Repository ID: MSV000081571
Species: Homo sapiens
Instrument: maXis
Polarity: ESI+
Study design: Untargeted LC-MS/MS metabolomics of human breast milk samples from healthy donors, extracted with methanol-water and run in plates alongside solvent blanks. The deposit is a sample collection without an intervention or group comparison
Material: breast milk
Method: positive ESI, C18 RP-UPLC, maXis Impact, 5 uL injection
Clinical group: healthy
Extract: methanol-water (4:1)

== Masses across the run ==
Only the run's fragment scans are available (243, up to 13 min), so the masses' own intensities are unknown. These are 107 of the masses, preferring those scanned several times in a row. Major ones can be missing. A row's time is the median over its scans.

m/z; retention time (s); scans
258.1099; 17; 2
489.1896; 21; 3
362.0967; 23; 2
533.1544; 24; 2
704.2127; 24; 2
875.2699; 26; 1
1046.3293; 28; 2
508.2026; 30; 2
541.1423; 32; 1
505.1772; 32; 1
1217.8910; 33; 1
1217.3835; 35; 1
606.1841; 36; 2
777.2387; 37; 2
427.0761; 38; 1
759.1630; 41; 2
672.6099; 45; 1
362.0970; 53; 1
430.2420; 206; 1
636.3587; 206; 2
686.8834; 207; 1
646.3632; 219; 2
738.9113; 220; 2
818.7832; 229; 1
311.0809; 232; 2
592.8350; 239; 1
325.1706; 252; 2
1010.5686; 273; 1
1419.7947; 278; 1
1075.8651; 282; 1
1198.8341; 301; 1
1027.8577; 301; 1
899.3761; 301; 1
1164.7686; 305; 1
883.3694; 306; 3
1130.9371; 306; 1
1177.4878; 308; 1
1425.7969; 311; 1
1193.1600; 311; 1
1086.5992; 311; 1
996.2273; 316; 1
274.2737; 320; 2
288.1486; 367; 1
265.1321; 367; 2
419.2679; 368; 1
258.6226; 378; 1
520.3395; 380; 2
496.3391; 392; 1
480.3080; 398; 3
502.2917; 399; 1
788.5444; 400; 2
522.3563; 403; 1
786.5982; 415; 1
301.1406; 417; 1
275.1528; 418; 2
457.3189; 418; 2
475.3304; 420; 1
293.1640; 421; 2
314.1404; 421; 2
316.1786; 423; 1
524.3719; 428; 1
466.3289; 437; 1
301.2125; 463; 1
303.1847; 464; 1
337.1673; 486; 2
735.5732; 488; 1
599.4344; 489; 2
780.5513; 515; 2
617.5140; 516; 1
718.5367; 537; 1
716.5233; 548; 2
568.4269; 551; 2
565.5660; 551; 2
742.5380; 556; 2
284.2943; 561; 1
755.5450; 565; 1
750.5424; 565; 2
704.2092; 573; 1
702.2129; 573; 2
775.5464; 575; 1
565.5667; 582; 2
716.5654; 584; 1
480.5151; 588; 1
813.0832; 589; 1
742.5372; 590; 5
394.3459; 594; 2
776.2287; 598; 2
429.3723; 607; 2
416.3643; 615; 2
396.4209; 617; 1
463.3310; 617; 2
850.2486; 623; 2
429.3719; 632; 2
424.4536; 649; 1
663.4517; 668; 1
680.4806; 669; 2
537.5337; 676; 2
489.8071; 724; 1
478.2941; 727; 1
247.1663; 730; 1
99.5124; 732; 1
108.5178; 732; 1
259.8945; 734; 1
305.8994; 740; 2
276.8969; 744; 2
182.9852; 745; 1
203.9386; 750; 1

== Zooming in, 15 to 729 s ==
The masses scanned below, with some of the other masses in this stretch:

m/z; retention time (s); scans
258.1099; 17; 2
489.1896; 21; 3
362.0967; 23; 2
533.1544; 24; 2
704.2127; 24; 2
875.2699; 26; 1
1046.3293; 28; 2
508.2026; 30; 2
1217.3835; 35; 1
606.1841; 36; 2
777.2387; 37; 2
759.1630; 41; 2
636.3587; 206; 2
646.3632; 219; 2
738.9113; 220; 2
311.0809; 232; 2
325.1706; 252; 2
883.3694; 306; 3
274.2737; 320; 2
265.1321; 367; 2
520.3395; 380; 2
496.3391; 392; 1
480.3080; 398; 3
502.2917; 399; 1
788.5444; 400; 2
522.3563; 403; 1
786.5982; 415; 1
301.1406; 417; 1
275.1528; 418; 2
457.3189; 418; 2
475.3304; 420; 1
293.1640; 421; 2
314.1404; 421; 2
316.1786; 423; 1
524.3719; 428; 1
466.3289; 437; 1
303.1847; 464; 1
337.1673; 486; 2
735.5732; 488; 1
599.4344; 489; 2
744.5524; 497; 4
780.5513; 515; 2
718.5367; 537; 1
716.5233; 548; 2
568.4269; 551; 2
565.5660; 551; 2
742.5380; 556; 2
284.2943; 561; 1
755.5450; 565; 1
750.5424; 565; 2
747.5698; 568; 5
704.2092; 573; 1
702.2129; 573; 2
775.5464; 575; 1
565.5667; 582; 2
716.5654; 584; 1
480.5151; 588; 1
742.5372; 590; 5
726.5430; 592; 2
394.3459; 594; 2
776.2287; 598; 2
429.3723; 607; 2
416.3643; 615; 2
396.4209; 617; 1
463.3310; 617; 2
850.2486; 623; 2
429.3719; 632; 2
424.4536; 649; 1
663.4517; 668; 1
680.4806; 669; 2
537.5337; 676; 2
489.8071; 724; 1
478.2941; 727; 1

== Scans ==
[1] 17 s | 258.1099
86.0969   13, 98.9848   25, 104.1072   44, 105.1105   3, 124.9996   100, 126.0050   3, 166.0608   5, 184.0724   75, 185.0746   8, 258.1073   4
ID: Glycero-3-phosphocholine, C8H20NO6P, [M+H]+, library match (level 2). SMILES C[N+](C)(C)CCOP(=O)([O-])OCC(O)CO. Belongs to Lipids and lipid-like molecules > Glycerophospholipids.
Assigned peaks: 258.1073 C8H21NO6P+ (precursor); 124.9996 C2H6O4P+; 104.1072 C5H14NO+ choline; 98.9848 H4O4P+; 86.0969 C5H12N+

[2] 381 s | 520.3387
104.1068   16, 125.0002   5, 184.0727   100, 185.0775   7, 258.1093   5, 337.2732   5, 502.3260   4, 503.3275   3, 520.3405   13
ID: Level 3: LPC 18:2 | C26H50NO7P | [M+H]+.
Assigned peaks: 520.3405 C26H51NO7P+ (precursor); 337.2732 C21H37O3+; 258.1093 C8H21NO6P+; 184.0727 C5H15NO4P+; 125.0002 C2H6O4P+; 104.1068 C5H14NO+

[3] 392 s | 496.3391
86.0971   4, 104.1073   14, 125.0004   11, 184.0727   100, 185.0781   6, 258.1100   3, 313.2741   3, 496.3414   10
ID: Fragments are those of a lysophosphatidylcholine. Mass fits LPC 16:0, C24H50NO7P, as [M+H]+.
Assigned peaks: 496.3414 C24H51NO7P+ (precursor); 184.0727 C5H15NO4P+; 125.0004 C2H6O4P+; 104.1073 C5H14NO+

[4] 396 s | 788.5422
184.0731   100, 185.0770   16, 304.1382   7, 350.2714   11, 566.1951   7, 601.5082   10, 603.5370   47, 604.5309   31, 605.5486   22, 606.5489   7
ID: Fragments are those of a phosphatidylserine. Mass fits PS 36:2, C42H78NO10P, as [M+H]+.
Assigned peaks: 606.5489 C38H72NO4+; 605.5486 C39H73O4+; 604.5309 C38H70NO4+; 603.5370 C39H71O4+; 304.1382 C13H22NO7+

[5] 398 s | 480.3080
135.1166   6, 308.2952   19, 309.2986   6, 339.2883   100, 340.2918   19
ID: [M+H]+ of LPE 18:1, C23H46NO7P (rule-based lipid annotation).
Assigned peaks: 339.2883 C21H39O3+; 308.2952 C20H38NO+; 135.1166 C10H15+

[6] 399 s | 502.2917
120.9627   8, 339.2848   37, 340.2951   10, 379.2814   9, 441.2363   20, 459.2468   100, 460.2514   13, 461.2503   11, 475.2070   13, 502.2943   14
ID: Comes out with scan 5, and the two masses fit one molecule, C23H46NO7P, as [M+H]+ there and [M+Na]+ here. That would make the ion C23H46NNaO7P+.
Assigned peaks: 502.2943 C23H46NNaO7P+ (precursor); 459.2468 C21H41NaO7P+ loss of C2H5N; 441.2363 C21H39NaO6P+ loss of C2H7NO; 379.2814 C21H40NaO4+

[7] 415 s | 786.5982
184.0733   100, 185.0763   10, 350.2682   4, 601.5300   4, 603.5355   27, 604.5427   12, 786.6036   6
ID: phosphatidylcholine; PC 36:2; C44H84NO8P; [M+H]+.
Assigned peaks: 786.6036 C44H85NO8P+ (precursor); 603.5355 C39H71O4+; 601.5300 C36H74O4P+; 350.2682 C21H36NO3+; 184.0733 C5H15NO4P+

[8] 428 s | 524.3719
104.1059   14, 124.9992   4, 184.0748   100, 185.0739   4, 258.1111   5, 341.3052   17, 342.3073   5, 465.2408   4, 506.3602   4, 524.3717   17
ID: Lipid: LPC 18:0 (C26H54NO7P, [M+H]+).
Assigned peaks: 524.3717 C26H55NO7P+ (precursor); 341.3052 C21H41O3+; 258.1111 C8H21NO6P+; 124.9992 C2H6O4P+

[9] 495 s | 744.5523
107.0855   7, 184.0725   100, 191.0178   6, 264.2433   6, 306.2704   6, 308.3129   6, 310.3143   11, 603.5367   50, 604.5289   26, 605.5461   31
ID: Ion formula C41H79NO8P+; adduct and structure open. (p = 0.98). Likely class: Glycerophospholipids.
Assigned peaks: 604.5289 C38H70NO4+; 603.5367 C39H71O4+; 184.0725 C5H15NO4P+; 107.0855 C8H11+

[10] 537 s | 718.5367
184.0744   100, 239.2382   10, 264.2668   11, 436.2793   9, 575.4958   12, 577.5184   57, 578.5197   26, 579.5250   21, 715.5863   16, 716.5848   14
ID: Ion formula C39H77NO8P+; adduct and structure open. (p = 1.00). Likely class: Glycerophospholipids.
Assigned peaks: 577.5184 C37H69O4+; 239.2382 C16H31O+; 184.0744 C5H15NO4P+

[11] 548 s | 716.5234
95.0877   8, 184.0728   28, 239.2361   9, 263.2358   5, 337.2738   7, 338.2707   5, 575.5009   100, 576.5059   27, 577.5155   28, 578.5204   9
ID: Ion formula C39H75NO8P+; adduct and structure open. (p = 1.00). Likely class: Glycerophospholipids.
Assigned peaks: 575.5009 C37H67O4+; 338.2707 C20H36NO3+; 337.2738 C21H37O3+; 263.2358 C18H31O+; 239.2361 C16H31O+; 184.0728 C5H15NO4P+

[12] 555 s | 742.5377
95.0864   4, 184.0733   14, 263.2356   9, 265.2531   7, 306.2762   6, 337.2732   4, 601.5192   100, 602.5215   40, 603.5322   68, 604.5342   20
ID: Ion formula C41H77NO8P+; adduct and structure open. (p = 0.99). Likely class: Glycerophospholipids.
Assigned peaks: 603.5322 C39H71O4+; 601.5192 C39H69O4+; 337.2732 C21H37O3+; 265.2531 C18H33O+; 184.0733 C5H15NO4P+; 95.0864 C7H11+

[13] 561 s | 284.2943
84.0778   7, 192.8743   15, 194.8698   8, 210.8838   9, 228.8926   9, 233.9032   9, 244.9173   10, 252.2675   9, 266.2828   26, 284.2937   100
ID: Best ion formula, uncertain: C18H38NO+.

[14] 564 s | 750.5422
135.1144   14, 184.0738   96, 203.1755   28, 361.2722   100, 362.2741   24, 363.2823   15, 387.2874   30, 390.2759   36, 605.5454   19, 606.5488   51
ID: Ion formula C43H77NO7P+; adduct and structure open. (p = 0.99). Likely class: Glycerophospholipids.
Assigned peaks: 606.5488 C38H72NO4+; 390.2759 C20H41NO4P+; 361.2722 C23H37O3+; 184.0738 C5H15NO4P+

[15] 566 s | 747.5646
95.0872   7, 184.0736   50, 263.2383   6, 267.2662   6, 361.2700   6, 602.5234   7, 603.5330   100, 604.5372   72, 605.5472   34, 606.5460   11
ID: Mass differences fit C2H8NO4P to 606.5460.

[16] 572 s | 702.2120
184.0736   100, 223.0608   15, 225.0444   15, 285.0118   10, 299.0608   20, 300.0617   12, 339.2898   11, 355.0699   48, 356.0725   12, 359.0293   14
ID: Likely siloxane background ion. (p = 0.95)

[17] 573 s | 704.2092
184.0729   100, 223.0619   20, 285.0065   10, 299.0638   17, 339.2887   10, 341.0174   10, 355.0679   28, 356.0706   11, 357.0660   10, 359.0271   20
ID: Likely siloxane background ion. A better scan would help confirm this. (p = 0.93)

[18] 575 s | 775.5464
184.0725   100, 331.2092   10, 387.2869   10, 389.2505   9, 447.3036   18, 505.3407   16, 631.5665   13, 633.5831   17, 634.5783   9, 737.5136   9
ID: Unassigned.

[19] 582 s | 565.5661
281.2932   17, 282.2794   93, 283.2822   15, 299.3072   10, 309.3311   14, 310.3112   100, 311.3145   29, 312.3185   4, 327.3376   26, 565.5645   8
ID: [M+H]+ of C36H72N2O2; probably N-[2-(hexadecanoylamino)ethyl]octadecanamide, CCCCCCCCCCCCCCCCCC(=O)NCCNC(=O)CCCCCCCCCCCCCCC or a near isomer. (p = 0.74). Likely class: Fatty Acyls. A better scan would help confirm this.
Assigned peaks: 565.5645 C36H73N2O2+ (precursor); 327.3376 C20H43N2O+; 310.3112 C20H40NO+; 299.3072 C18H39N2O+; 282.2794 C18H36NO+

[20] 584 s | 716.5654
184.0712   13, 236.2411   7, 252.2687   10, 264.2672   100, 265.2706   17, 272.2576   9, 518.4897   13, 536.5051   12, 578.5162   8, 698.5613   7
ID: Ion formula C40H78NO9+; adduct and structure open. A better scan would help confirm this.

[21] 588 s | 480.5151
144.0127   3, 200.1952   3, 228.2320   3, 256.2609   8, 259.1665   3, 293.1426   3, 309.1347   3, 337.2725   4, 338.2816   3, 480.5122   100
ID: Best ion formula, uncertain: C32H66NO+. A better scan would help confirm this.

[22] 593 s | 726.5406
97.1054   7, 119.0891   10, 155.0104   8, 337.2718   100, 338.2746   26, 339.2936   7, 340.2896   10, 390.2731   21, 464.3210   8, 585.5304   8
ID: Ion formula C41H77NO7P+; adduct and structure open.

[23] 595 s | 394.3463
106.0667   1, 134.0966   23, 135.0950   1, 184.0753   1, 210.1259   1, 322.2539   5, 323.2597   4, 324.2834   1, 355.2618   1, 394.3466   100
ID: Likely formula C28H43N ([M+H]+, ion C28H44N+). (p = 0.76). Likely class: Benzene and substituted derivatives. A better scan would help confirm this.
Assigned peaks: 394.3466 C28H44N+ (precursor); 323.2597 C23H33N+•; 322.2539 C23H32N+ loss of C5H12; 134.0966 C9H12N+

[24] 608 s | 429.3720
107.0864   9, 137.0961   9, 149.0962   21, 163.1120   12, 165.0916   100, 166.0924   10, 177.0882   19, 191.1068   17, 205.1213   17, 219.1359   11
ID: Ion formula C29H49O2+; adduct and structure open. (p = 0.98). Likely class: Prenol lipids.
Chance of each structure for C29H48O2 [M+H]+: 26% Cc1c(C)c2c(c(C)c1O)CCC(C)(C=CCC(C)CCCC(C)CCCC(C)C)O2; 74% not listed
Assigned peaks: 205.1213 C13H17O2+; 191.1068 C12H15O2+; 165.0916 C10H13O2+; 163.1120 C11H15O+; 149.0962 C10H13O+; 137.0961 C9H13O+; 107.0864 C8H11+

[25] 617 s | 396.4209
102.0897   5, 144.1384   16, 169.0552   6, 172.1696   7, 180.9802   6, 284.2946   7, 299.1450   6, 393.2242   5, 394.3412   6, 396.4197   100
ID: Best ion formula, uncertain: C26H54NO+.

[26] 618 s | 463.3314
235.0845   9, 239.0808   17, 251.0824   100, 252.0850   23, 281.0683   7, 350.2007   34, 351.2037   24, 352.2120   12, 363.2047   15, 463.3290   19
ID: Best ion formula, uncertain: C30H43N2O2+. A better scan would help confirm this. (p = 0.71).
Chance of each structure for C30H42N2O2 [M+H]+: 18% 1,4-bis(octylamino)anthracene-9,10-dione, CCCCCCCCNc1ccc(NCCCCCCCC)c2c1C(=O)c1ccccc1C2=O; 3% 1-(2-ethylhexylamino)-4-(octylamino)anthracene-9,10-dione, CCCCCCCCNc1ccc(NCC(CC)CCCC)c2c1C(=O)c1ccccc1C2=O; 79% not listed
Assigned peaks: 463.3290 C30H43N2O2+ (precursor); 350.2007 C22H26N2O2+•; 251.0824 C15H11N2O2+; 239.0808 C14H11N2O2+

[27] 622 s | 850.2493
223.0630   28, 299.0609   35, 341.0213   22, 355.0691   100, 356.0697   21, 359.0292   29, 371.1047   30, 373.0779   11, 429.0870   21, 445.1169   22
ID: Likely siloxane background ion. (p = 0.95)

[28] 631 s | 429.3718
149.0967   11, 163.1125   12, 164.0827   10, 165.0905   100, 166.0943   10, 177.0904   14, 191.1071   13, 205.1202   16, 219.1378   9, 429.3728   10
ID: Likely formula C29H48O2 ([M+H]+, ion C29H49O2+). (p = 0.74). Likely class: Prenol lipids.
Assigned peaks: 429.3728 C29H49O2+ (precursor); 219.1378 C14H19O2+; 191.1071 C12H15O2+; 177.0904 C11H13O2+; 165.0905 C10H13O2+; 163.1125 C11H15O+; 149.0967 C10H13O+

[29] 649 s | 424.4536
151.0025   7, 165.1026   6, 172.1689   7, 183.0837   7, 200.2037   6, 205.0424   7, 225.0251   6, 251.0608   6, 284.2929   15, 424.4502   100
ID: Best ion formula, uncertain: C28H58NO+. A better scan would help confirm this.

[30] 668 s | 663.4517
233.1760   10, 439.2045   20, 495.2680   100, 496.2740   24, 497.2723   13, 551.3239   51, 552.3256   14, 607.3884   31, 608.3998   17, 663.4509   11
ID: [M+H]+ of C42H63O4P, probably Tris(2,4-di-tert-butylphenyl)phosphate, CC(C)(C)c1ccc(OP(=O)(Oc2ccc(C(C)(C)C)cc2C(C)(C)C)Oc2ccc(C(C)(C)C)cc2C(C)(C)C)c(C(C)(C)C)c1. (p = 0.81). Likely class: Organic phosphoric acids and derivatives.
Chance of each structure for C42H63O4P [M+H]+: 81% Tris(2,4-di-tert-butylphenyl)phosphate, CC(C)(C)c1ccc(OP(=O)(Oc2ccc(C(C)(C)C)cc2C(C)(C)C)Oc2ccc(C(C)(C)C)cc2C(C)(C)C)c(C(C)(C)C)c1; 19% not listed
Assigned peaks: 663.4509 C42H64O4P+ (precursor); 608.3998 C38H57O4P+•; 607.3884 C38H56O4P+ loss of C4H8; 495.2680 C30H40O4P+; 439.2045 C26H32O4P+

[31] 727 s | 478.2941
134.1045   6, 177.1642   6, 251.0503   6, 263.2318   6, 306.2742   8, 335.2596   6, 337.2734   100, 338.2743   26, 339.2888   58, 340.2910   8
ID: Lipid: LPE 18:2 (C23H44NO7P, [M+H]+).
Assigned peaks: 339.2888 C21H39O3+; 337.2734 C21H37O3+; 335.2596 C21H35O3+; 177.1642 C13H21+

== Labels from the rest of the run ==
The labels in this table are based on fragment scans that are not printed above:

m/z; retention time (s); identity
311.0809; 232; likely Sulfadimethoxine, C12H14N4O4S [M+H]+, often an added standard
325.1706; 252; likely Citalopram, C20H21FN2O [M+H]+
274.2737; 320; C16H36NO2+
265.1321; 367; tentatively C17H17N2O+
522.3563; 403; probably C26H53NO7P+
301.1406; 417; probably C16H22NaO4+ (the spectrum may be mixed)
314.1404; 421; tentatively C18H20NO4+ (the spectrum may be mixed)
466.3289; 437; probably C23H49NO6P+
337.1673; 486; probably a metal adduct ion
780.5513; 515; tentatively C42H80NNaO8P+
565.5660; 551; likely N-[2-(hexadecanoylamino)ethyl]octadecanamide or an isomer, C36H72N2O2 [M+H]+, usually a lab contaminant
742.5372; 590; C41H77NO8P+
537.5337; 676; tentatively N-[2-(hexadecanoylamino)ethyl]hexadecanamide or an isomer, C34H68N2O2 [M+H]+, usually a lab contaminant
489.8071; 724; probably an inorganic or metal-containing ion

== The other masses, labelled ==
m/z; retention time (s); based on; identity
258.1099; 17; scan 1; putatively Glycero-3-phosphocholine, C8H20NO6P [M+H]+
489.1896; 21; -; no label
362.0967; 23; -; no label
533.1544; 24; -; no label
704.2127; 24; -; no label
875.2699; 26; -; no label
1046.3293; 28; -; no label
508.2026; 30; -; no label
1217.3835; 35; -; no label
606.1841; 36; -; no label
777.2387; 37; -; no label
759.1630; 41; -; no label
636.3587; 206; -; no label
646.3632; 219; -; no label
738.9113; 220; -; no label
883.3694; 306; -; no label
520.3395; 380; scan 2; LPC 18:2, C26H50NO7P [M+H]+
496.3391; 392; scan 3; LPC 16:0, C24H50NO7P [M+H]+
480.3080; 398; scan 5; LPE 18:1, C23H46NO7P [M+H]+
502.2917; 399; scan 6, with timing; probably [M+Na]+ of the molecule that gives 480.3080 (LPE 18:1)
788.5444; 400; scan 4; PS 36:2, C42H78NO10P [M+H]+
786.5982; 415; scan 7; PC 36:2, C44H84NO8P [M+H]+
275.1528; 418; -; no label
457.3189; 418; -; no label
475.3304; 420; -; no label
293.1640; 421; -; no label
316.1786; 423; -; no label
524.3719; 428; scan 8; LPC 18:0, C26H54NO7P [M+H]+
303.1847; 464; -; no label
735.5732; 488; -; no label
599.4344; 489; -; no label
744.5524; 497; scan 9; C41H79NO8P+
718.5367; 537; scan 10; C39H77NO8P+
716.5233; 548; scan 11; C39H75NO8P+
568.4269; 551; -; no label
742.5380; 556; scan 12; C41H77NO8P+
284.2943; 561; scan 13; tentatively C18H38NO+
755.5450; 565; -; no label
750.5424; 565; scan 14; C43H77NO7P+
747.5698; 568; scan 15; no label
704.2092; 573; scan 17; probably a siloxane background ion
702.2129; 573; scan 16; probably a siloxane background ion
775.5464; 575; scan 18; no label
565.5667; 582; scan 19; likely N-[2-(hexadecanoylamino)ethyl]octadecanamide or an isomer, C36H72N2O2 [M+H]+, usually a lab contaminant
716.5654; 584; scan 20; probably C40H78NO9+
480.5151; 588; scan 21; tentatively C32H66NO+
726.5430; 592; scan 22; probably C41H77NO7P+
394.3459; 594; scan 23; probably C28H43N [M+H]+
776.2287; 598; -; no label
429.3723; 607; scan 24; C29H49O2+
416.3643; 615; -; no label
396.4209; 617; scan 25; tentatively C26H54NO+
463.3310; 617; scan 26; tentatively C30H43N2O2+
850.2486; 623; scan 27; probably a siloxane background ion
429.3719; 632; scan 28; probably C29H48O2 [M+H]+
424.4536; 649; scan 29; tentatively C28H58NO+
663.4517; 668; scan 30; likely Tris(2,4-di-tert-butylphenyl)phosphate, C42H63O4P [M+H]+, usually a lab contaminant
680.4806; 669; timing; probably [M+NH4]+ of the molecule that gives 663.4517 (likely Tris(2,4-di-tert-butylphenyl)phosphate), usually a lab contaminant
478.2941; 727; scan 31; LPE 18:2, C23H44NO7P [M+H]+

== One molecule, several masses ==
- At 398 s, 2 masses probably come from one molecule, LPE 18:1 (C23H46NO7P): 480.3080 [M+H]+ and 502.2917 [M+Na]+.
- At 668 s, 2 masses probably come from one molecule, likely Tris(2,4-di-tert-butylphenyl)phosphate (C42H63O4P), usually a lab contaminant: 663.4517 [M+H]+ and 680.4806 [M+NH4]+.